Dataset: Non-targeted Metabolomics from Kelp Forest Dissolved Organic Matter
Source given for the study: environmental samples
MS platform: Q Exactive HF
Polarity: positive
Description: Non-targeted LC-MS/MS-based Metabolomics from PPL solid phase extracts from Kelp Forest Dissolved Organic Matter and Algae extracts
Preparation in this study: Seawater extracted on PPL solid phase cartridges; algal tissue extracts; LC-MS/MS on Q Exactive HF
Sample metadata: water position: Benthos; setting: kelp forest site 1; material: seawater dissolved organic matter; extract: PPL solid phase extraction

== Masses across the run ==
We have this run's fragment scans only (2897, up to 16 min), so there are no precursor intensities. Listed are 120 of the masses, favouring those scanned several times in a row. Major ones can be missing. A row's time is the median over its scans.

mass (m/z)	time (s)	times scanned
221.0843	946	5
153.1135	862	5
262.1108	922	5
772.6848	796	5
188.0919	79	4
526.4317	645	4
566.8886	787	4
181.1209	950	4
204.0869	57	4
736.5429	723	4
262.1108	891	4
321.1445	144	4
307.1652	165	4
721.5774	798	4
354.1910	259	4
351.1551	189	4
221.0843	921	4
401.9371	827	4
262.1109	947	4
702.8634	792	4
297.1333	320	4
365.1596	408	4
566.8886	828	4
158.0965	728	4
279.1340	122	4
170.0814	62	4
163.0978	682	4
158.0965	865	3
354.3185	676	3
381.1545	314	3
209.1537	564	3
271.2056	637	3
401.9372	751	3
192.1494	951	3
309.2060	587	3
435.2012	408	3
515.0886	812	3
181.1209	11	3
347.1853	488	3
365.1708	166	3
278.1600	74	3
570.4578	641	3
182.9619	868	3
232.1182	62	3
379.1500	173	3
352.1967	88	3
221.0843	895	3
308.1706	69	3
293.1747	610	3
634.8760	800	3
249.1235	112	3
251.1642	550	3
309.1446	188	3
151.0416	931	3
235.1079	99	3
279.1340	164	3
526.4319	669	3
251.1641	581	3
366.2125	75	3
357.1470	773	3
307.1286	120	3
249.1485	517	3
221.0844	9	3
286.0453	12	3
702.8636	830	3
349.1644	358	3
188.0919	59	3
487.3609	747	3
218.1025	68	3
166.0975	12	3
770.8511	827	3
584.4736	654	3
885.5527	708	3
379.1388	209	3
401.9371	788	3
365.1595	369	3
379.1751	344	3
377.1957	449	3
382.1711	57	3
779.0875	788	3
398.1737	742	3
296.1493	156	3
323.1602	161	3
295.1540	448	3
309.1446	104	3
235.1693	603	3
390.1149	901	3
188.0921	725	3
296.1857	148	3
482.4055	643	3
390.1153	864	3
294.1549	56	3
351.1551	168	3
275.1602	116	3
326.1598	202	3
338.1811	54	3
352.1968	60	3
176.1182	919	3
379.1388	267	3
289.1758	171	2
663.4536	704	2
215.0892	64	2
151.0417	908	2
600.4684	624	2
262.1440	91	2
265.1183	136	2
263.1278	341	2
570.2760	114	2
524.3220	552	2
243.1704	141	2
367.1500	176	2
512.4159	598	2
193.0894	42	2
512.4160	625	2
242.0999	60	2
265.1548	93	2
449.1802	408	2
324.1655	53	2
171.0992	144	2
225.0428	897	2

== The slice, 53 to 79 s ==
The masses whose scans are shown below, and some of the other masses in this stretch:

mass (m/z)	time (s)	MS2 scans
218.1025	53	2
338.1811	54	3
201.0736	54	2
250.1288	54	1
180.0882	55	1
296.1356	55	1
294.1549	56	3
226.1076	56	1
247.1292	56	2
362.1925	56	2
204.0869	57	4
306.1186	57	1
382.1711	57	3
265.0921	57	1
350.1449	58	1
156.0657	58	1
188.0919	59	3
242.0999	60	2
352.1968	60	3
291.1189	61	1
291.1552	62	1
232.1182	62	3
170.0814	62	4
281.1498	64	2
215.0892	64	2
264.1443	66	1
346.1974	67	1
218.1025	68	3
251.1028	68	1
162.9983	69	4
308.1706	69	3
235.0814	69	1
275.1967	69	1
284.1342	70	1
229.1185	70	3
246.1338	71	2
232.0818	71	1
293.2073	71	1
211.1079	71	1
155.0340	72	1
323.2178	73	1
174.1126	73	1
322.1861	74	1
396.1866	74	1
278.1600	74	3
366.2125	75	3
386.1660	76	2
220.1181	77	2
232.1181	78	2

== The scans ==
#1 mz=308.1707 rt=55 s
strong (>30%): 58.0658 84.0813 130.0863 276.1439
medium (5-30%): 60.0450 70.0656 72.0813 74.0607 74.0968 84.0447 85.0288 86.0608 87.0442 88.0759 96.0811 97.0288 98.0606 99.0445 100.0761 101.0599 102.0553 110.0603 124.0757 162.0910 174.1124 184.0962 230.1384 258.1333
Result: Tentative composition C13H26NO7+. (p = 0.82).
Peaks:
  m/z 276.1439 C12H22NO6+ loss of CH4O
  m/z 258.1333 C12H20NO5+
  m/z 230.1384 C11H20NO4+ loss of C2H6O3
  m/z 174.1124 C8H16NO3+
  m/z 162.0910 C10H12NO+
  m/z 130.0863 C6H12NO2+
  m/z 124.0757 C7H10NO+
  m/z 110.0603 C6H8NO+
  m/z 102.0553 C4H8NO2+
  m/z 101.0599 C5H9O2+
  m/z 100.0761 C5H10NO+
  m/z 99.0445 C5H7O2+
  m/z 98.0606 C5H8NO+
  m/z 97.0288 C5H5O2+
  m/z 96.0811 C6H10N+
  m/z 88.0759 C4H10NO+
  m/z 87.0442 C4H7O2+
  m/z 86.0608 C4H8NO+
  m/z 85.0288 C4H5O2+
  m/z 84.0813 C5H10N+
  m/z 84.0447 C4H6NO+
  m/z 74.0968 C4H12N+
  m/z 74.0607 C3H8NO+
  m/z 72.0813 C4H10N+
  m/z 70.0656 C4H8N+
  m/z 60.0450 C2H6NO+
  m/z 58.0658 C3H8N+

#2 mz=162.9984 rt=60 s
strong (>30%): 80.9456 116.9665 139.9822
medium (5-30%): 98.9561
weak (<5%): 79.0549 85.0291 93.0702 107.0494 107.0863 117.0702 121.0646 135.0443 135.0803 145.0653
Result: Likely inorganic or metal-containing ion. (p = 0.80)

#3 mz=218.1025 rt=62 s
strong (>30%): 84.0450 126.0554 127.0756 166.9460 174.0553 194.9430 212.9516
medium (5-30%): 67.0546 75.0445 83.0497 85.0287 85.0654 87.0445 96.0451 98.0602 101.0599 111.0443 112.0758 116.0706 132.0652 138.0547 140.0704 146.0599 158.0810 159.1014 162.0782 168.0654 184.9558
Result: The ion is C9H16NO5+. May be an in-source fragment. (p = 0.97).
Peaks:
  m/z 168.0654 C8H10NO3+
  m/z 159.1014 C8H15O3+ loss of CHNO2
  m/z 158.0810 C7H12NO3+ loss of C2H4O2
  m/z 146.0599 C9H8NO+
  m/z 140.0704 C7H10NO2+ loss of C2H6O3
  m/z 138.0547 C7H8NO2+
  m/z 132.0652 C5H10NO3+ loss of C4H6O2
  m/z 127.0756 C7H11O2+ loss of C2H5NO3
  m/z 126.0554 C6H8NO2+ loss of C3H8O3
  m/z 116.0706 C5H10NO2+
  m/z 112.0758 C6H10NO+
  m/z 111.0443 C6H7O2+
  m/z 101.0599 C5H9O2+
  m/z 98.0602 C5H8NO+
  m/z 96.0451 C5H6NO+
  m/z 87.0445 C4H7O2+
  m/z 85.0654 C5H9O+
  m/z 85.0287 C4H5O2+
  m/z 84.0450 C4H6NO+
  m/z 83.0497 C5H7O+
  m/z 75.0445 C3H7O2+
  m/z 67.0546 C5H7+

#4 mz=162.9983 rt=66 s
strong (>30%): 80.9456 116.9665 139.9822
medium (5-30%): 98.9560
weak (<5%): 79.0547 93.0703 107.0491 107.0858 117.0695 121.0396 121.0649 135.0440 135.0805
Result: Likely inorganic or metal-containing ion. (p = 0.80)

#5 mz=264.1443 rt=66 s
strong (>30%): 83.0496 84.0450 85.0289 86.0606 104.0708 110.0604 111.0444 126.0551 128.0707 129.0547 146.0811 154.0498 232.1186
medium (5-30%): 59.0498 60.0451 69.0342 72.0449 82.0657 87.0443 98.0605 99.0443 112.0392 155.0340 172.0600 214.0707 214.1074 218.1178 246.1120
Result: Ion C11H22NO6+, likely [M+H]+ of C11H21NO6; structure open. (p = 0.95). Likely class: Organooxygen compounds.
Peaks:
  m/z 232.1186 C10H18NO5+ loss of CH4O
  m/z 214.1074 C10H16NO4+
  m/z 146.0811 C6H12NO3+
  m/z 129.0547 C6H9O3+
  m/z 128.0707 C6H10NO2+
  m/z 126.0551 C6H8NO2+
  m/z 112.0392 C5H6NO2+
  m/z 111.0444 C6H7O2+
  m/z 110.0604 C6H8NO+
  m/z 104.0708 C4H10NO2+
  m/z 99.0443 C5H7O2+
  m/z 98.0605 C5H8NO+
  m/z 87.0443 C4H7O2+
  m/z 86.0606 C4H8NO+
  m/z 85.0289 C4H5O2+
  m/z 84.0450 C4H6NO+
  m/z 83.0496 C5H7O+
  m/z 82.0657 C5H8N+
  m/z 72.0449 C3H6NO+
  m/z 69.0342 C4H5O+
  m/z 60.0451 C2H6NO+
  m/z 59.0498 C3H7O+

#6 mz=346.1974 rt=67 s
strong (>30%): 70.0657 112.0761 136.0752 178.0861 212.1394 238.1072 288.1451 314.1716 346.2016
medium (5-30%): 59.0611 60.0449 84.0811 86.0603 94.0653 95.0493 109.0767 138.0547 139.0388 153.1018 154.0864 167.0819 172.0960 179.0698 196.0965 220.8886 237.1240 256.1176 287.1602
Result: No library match. Tentative formulas, best first: C15H28N3O6+, score 0.88. If right, neutral C15H27N3O6, [M+H]+. Under C15H28N3O6+: assigned ions: 314.1716 C14H24N3O5+, 288.1451 C13H22NO6+, 287.1602 C13H23N2O5+, 256.1176 C12H18NO5+, 238.1072 C12H16NO4+, 237.1240 C12H17N2O3+, 212.1394 C10H18N3O2+, 196.0965 C10H14NO3+, 179.0698 C10H11O3+, 178.0861 C10H12NO2+, 167.0819 C8H11N2O2+, 154.0864 C8H12NO2+, 153.1018 C8H13N2O+, 139.0388 C7H7O3+, 138.0547 C7H8NO2+, 136.0752 C8H10NO+, 112.0761 C6H10NO+, 109.0767 C6H9N2+, 95.0493 C6H7O+, 94.0653 C6H8N+, 86.0603 C4H8NO+, 84.0811 C5H10N+, 70.0657 C4H8N+, 60.0449 C2H6NO+, 59.0611 C2H7N2+. Precursor loses CH4O to 314.1716.

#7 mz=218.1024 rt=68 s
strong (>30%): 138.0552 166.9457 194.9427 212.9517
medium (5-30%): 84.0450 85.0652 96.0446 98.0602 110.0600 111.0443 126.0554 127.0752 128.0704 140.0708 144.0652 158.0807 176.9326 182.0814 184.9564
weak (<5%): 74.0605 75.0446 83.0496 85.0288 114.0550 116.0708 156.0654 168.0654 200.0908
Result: The ion is C9H16NO5+.

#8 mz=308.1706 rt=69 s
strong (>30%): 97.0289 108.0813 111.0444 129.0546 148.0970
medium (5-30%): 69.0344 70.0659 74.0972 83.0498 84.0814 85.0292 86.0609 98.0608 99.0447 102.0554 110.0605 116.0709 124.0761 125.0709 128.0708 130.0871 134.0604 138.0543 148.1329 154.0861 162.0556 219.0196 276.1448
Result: Tentative composition C13H26NO7+. (p = 0.57).
Peaks:
  m/z 276.1448 C12H22NO6+ loss of CH4O
  m/z 162.0556 C9H8NO2+
  m/z 154.0861 C8H12NO2+
  m/z 148.1329 C7H18NO2+
  m/z 148.0970 C6H14NO3+
  m/z 138.0543 C7H8NO2+
  m/z 134.0604 C8H8NO+
  m/z 130.0871 C6H12NO2+
  m/z 129.0546 C6H9O3+
  m/z 128.0708 C6H10NO2+
  m/z 124.0761 C7H10NO+
  m/z 116.0709 C5H10NO2+
  m/z 111.0444 C6H7O2+
  m/z 110.0605 C6H8NO+
  m/z 108.0813 C7H10N+
  m/z 102.0554 C4H8NO2+
  m/z 99.0447 C5H7O2+
  m/z 98.0608 C5H8NO+
  m/z 97.0289 C5H5O2+
  m/z 86.0609 C4H8NO+
  m/z 85.0292 C4H5O2+
  m/z 84.0814 C5H10N+
  m/z 83.0498 C5H7O+
  m/z 74.0972 C4H12N+
  m/z 70.0659 C4H8N+
  m/z 69.0344 C4H5O+

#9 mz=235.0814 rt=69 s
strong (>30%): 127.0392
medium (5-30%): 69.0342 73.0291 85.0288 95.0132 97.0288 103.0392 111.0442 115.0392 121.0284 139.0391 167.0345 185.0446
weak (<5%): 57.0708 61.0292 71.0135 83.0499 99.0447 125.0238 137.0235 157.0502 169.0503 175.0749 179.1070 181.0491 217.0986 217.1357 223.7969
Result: The ion is C9H15O7+. (p = 0.91).
Peaks:
  m/z 185.0446 C8H9O5+
  m/z 167.0345 C8H7O4+
  m/z 139.0391 C7H7O3+
  m/z 127.0392 C6H7O3+
  m/z 125.0238 C6H5O3+
  m/z 121.0284 C7H5O2+
  m/z 115.0392 C5H7O3+
  m/z 111.0442 C6H7O2+
  m/z 103.0392 C4H7O3+
  m/z 97.0288 C5H5O2+
  m/z 95.0132 C5H3O2+
  m/z 85.0288 C4H5O2+
  m/z 73.0291 C3H5O2+
  m/z 69.0342 C4H5O+

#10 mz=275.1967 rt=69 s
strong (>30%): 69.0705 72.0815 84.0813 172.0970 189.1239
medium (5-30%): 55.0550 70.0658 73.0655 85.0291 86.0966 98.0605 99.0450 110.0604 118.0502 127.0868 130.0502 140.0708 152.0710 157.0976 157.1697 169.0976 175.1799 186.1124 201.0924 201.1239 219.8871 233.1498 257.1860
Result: Ion C13H27N2O4+, likely [M+H]+ of C13H26N2O4; structure open. (p = 0.91).
Peaks:
  m/z 257.1860 C13H25N2O3+ loss of H2O
  m/z 233.1498 C10H21N2O4+ loss of C3H6
  m/z 201.1239 C9H17N2O3+ loss of C4H10O
  m/z 189.1239 C8H17N2O3+ loss of C5H10O
  m/z 186.1124 C9H16NO3+ loss of C4H11NO
  m/z 175.1799 C9H23N2O+
  m/z 172.0970 C8H14NO3+
  m/z 157.1697 C9H21N2+
  m/z 157.0976 C7H13N2O2+
  m/z 140.0708 C7H10NO2+
  m/z 130.0502 C5H8NO3+
  m/z 127.0868 C6H11N2O+
  m/z 118.0502 C4H8NO3+
  m/z 110.0604 C6H8NO+
  m/z 99.0450 C5H7O2+
  m/z 98.0605 C5H8NO+
  m/z 86.0966 C5H12N+
  m/z 85.0291 C4H5O2+
  m/z 84.0813 C5H10N+
  m/z 73.0655 C4H9O+
  m/z 72.0815 C4H10N+
  m/z 70.0658 C4H8N+
  m/z 69.0705 C5H9+
  m/z 55.0550 C4H7+

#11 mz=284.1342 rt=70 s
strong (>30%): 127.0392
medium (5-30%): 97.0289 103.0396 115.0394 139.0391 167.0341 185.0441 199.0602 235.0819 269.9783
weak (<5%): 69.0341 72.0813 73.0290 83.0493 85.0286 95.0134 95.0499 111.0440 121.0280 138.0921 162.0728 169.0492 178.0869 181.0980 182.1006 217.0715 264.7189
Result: Ion C10H22NO8+, likely [M+NH4]+ of C10H18O8; structure open. (p = 0.97).
Structure candidates for C10H18O8 [M+NH4]+, most likely first:
  16% COC(=O)C1(OC)CC(O)C(O)C(C(O)CO)O1 (in silico)
  4% COC1(C(=O)O)CC(O)CC(C(O)C(O)CO)O1
  80% something else
Peaks:
  m/z 235.0819 C9H15O7+
  m/z 199.0602 C9H11O5+
  m/z 185.0441 C8H9O5+
  m/z 167.0341 C8H7O4+
  m/z 139.0391 C7H7O3+
  m/z 127.0392 C6H7O3+
  m/z 115.0394 C5H7O3+
  m/z 103.0396 C4H7O3+
  m/z 97.0289 C5H5O2+
  m/z 95.0134 C5H3O2+

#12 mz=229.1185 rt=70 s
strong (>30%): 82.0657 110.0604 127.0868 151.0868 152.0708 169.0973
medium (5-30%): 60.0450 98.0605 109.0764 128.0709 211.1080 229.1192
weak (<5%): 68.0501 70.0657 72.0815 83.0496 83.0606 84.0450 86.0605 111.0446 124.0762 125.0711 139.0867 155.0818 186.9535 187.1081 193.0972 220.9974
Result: The ion is C10H17N2O4+. (p = 1.00).
Structure candidates for C10H18N2O5 [M+H-H2O]+, most likely first:
  5% CC(=O)NC1C(O)OC(C)C(O)C1NC(C)=O
  5% 2,4-diacetamido-2,4,6-trideoxy-altrose, CC(=O)NC1C(C)OC(O)C(NC(C)=O)C1O
  90% something else
Peaks:
  m/z 229.1192 C10H17N2O4+ precursor
  m/z 211.1080 C10H15N2O3+ loss of H2O
  m/z 187.1081 C8H15N2O3+ loss of C2H2O
  m/z 169.0973 C8H13N2O2+ loss of C2H4O2
  m/z 152.0708 C8H10NO2+ loss of C2H7NO2
  m/z 151.0868 C8H11N2O+ loss of C2H6O3
  m/z 128.0709 C6H10NO2+
  m/z 127.0868 C6H11N2O+
  m/z 125.0711 C6H9N2O+
  m/z 111.0446 C6H7O2+
  m/z 110.0604 C6H8NO+
  m/z 109.0764 C6H9N2+
  m/z 98.0605 C5H8NO+
  m/z 86.0605 C4H8NO+
  m/z 82.0657 C5H8N+
  m/z 60.0450 C2H6NO+

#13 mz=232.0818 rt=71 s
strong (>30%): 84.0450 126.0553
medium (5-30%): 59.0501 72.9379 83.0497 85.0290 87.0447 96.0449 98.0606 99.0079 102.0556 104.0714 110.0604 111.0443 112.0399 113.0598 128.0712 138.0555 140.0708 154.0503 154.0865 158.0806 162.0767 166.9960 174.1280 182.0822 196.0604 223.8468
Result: The ion is C9H14NO6+. (p = 1.00).
Peaks:
  m/z 196.0604 C9H10NO4+ loss of 2 H2O
  m/z 162.0767 C6H12NO4+ loss of C3H2O2
  m/z 158.0806 C7H12NO3+ loss of C2H2O3
  m/z 154.0865 C8H12NO2+ loss of CH2O4
  m/z 154.0503 C7H8NO3+ loss of C2H6O3
  m/z 140.0708 C7H10NO2+ loss of C2H4O4
  m/z 138.0555 C7H8NO2+ loss of C2H6O4
  m/z 128.0712 C6H10NO2+
  m/z 126.0553 C6H8NO2+
  m/z 113.0598 C6H9O2+
  m/z 112.0399 C5H6NO2+
  m/z 111.0443 C6H7O2+
  m/z 110.0604 C6H8NO+
  m/z 104.0714 C4H10NO2+
  m/z 102.0556 C4H8NO2+
  m/z 99.0079 C4H3O3+
  m/z 98.0606 C5H8NO+
  m/z 96.0449 C5H6NO+
  m/z 87.0447 C4H7O2+
  m/z 85.0290 C4H5O2+
  m/z 84.0450 C4H6NO+
  m/z 83.0497 C5H7O+
  m/z 59.0501 C3H7O+

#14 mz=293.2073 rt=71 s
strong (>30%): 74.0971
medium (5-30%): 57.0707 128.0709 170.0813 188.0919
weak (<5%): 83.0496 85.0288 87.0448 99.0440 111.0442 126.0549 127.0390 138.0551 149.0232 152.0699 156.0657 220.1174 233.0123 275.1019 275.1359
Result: The ion is C13H29N2O5+. This ion alone may not settle the call. (p = 0.92).
Peaks:
  m/z 128.0709 C6H10NO2+
  m/z 111.0442 C6H7O2+
  m/z 74.0971 C4H12N+
  m/z 57.0707 C4H9+

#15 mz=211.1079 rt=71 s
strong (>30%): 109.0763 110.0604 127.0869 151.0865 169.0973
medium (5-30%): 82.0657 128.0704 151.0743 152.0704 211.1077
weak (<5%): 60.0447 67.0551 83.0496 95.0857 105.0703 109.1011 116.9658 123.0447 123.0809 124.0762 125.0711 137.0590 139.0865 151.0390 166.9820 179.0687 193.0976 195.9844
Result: The ion is C10H15N2O3+. (p = 0.99).
Peaks:
  m/z 211.1077 C10H15N2O3+ precursor
  m/z 193.0976 C10H13N2O2+ loss of H2O
  m/z 169.0973 C8H13N2O2+ loss of C2H2O
  m/z 152.0704 C8H10NO2+ loss of C2H5NO
  m/z 151.0865 C8H11N2O+ loss of C2H4O2
  m/z 151.0390 C8H7O3+ loss of C2H8N2
  m/z 128.0704 C6H10NO2+ loss of C4H5NO
  m/z 127.0869 C6H11N2O+ loss of C4H4O2
  m/z 123.0447 C7H7O2+ loss of C3H8N2O
  m/z 110.0604 C6H8NO+
  m/z 109.1011 C8H13+
  m/z 109.0763 C6H9N2+
  m/z 95.0857 C7H11+
  m/z 83.0496 C5H7O+
  m/z 82.0657 C5H8N+

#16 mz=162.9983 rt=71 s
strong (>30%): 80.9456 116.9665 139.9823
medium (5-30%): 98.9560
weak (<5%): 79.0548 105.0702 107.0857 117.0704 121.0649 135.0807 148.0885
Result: Likely inorganic or metal-containing ion. (p = 0.80)

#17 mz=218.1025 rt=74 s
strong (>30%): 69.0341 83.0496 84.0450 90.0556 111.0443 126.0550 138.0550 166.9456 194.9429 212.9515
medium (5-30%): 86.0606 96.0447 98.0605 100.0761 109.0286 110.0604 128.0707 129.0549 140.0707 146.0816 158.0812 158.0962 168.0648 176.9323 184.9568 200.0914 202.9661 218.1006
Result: The ion is C9H16NO5+. (p = 0.97).
Peaks:
  m/z 218.1006 C9H16NO5+ precursor
  m/z 200.0914 C9H14NO4+ loss of H2O
  m/z 158.0812 C7H12NO3+ loss of C2H4O2
  m/z 146.0816 C6H12NO3+ loss of C3H4O2
  m/z 140.0707 C7H10NO2+ loss of C2H6O3
  m/z 138.0550 C7H8NO2+
  m/z 129.0549 C6H9O3+ loss of C3H7NO2
  m/z 128.0707 C6H10NO2+ loss of C3H6O3
  m/z 126.0550 C6H8NO2+ loss of C3H8O3
  m/z 111.0443 C6H7O2+
  m/z 110.0604 C6H8NO+
  m/z 109.0286 C6H5O2+
  m/z 100.0761 C5H10NO+
  m/z 98.0605 C5H8NO+
  m/z 96.0447 C5H6NO+
  m/z 90.0556 C3H8NO2+
  m/z 86.0606 C4H8NO+
  m/z 84.0450 C4H6NO+
  m/z 83.0496 C5H7O+
  m/z 69.0341 C4H5O+

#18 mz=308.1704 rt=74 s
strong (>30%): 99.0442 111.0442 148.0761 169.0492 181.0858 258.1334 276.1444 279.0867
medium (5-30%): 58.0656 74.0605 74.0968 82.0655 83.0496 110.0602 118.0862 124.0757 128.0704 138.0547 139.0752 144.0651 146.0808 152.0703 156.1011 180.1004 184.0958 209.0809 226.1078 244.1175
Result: Tentative composition C13H26NO7+. (p = 0.80).
Peaks:
  m/z 276.1444 C12H22NO6+ loss of CH4O
  m/z 258.1334 C12H20NO5+
  m/z 244.1175 C11H18NO5+
  m/z 226.1078 C11H16NO4+
  m/z 209.0809 C11H13O4+
  m/z 181.0858 C10H13O3+
  m/z 169.0492 C8H9O4+
  m/z 152.0703 C8H10NO2+
  m/z 148.0761 C9H10NO+
  m/z 146.0808 C6H12NO3+
  m/z 144.0651 C6H10NO3+
  m/z 139.0752 C8H11O2+
  m/z 138.0547 C7H8NO2+
  m/z 128.0704 C6H10NO2+
  m/z 124.0757 C7H10NO+
  m/z 118.0862 C5H12NO2+
  m/z 111.0442 C6H7O2+
  m/z 110.0602 C6H8NO+
  m/z 99.0442 C5H7O2+
  m/z 83.0496 C5H7O+
  m/z 82.0655 C5H8N+
  m/z 74.0968 C4H12N+
  m/z 74.0605 C3H8NO+
  m/z 58.0656 C3H8N+

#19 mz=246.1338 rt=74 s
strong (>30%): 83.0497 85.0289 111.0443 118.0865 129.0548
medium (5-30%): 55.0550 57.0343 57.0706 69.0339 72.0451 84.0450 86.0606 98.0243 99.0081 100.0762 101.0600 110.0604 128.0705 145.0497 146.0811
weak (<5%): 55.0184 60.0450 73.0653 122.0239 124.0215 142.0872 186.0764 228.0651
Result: The ion is C11H20NO5+. (p = 0.97).
Peaks:
  m/z 146.0811 C6H12NO3+
  m/z 145.0497 C6H9O4+
  m/z 129.0548 C6H9O3+
  m/z 128.0705 C6H10NO2+
  m/z 118.0865 C5H12NO2+
  m/z 111.0443 C6H7O2+
  m/z 110.0604 C6H8NO+
  m/z 101.0600 C5H9O2+
  m/z 100.0762 C5H10NO+
  m/z 99.0081 C4H3O3+
  m/z 98.0243 C4H4NO2+
  m/z 86.0606 C4H8NO+
  m/z 85.0289 C4H5O2+
  m/z 84.0450 C4H6NO+
  m/z 83.0497 C5H7O+
  m/z 73.0653 C4H9O+
  m/z 72.0451 C3H6NO+
  m/z 69.0339 C4H5O+
  m/z 60.0450 C2H6NO+
  m/z 57.0706 C4H9+
  m/z 57.0343 C3H5O+
  m/z 55.0550 C4H7+

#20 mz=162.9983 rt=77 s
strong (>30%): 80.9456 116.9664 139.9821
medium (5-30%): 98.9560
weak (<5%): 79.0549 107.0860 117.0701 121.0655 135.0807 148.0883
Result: Likely inorganic or metal-containing ion. (p = 0.80)

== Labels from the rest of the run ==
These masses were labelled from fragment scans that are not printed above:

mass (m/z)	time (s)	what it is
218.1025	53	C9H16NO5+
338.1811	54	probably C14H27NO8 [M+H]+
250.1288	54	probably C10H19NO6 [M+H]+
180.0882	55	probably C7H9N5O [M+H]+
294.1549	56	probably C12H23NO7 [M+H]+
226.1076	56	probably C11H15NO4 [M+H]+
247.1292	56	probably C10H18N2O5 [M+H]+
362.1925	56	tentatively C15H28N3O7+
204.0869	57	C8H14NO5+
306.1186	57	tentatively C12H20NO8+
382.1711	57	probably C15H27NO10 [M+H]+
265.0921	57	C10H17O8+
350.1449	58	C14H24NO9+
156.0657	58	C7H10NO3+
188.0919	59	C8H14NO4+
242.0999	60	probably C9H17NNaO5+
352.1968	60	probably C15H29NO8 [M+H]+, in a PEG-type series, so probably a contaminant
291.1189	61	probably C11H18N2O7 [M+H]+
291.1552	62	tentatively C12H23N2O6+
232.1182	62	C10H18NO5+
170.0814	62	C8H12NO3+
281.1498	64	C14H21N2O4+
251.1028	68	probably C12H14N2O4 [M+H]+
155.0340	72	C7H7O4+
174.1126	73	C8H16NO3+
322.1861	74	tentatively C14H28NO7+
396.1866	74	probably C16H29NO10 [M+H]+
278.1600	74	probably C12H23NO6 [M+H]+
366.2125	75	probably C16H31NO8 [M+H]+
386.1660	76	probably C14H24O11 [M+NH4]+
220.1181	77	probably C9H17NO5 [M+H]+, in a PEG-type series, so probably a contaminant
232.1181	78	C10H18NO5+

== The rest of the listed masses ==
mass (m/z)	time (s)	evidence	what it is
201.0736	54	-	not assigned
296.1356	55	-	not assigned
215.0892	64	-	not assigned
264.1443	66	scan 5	probably C11H21NO6 [M+H]+, in a PEG-type series, so probably a contaminant
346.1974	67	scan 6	not assigned
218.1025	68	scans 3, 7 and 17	C9H16NO5+
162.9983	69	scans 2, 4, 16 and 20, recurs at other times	probably an inorganic or metal-containing ion (perhaps background, or a peak's tail)
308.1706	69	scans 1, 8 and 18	tentatively C13H26NO7+, in a PEG-type series, so probably a contaminant
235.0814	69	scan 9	C9H15O7+
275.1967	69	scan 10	probably C13H26N2O4 [M+H]+
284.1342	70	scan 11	probably C10H18O8 [M+NH4]+
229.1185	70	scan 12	C10H17N2O4+
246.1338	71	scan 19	C11H20NO5+
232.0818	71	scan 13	C9H14NO6+
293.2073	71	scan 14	probably C13H29N2O5+
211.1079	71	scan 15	C10H15N2O3+
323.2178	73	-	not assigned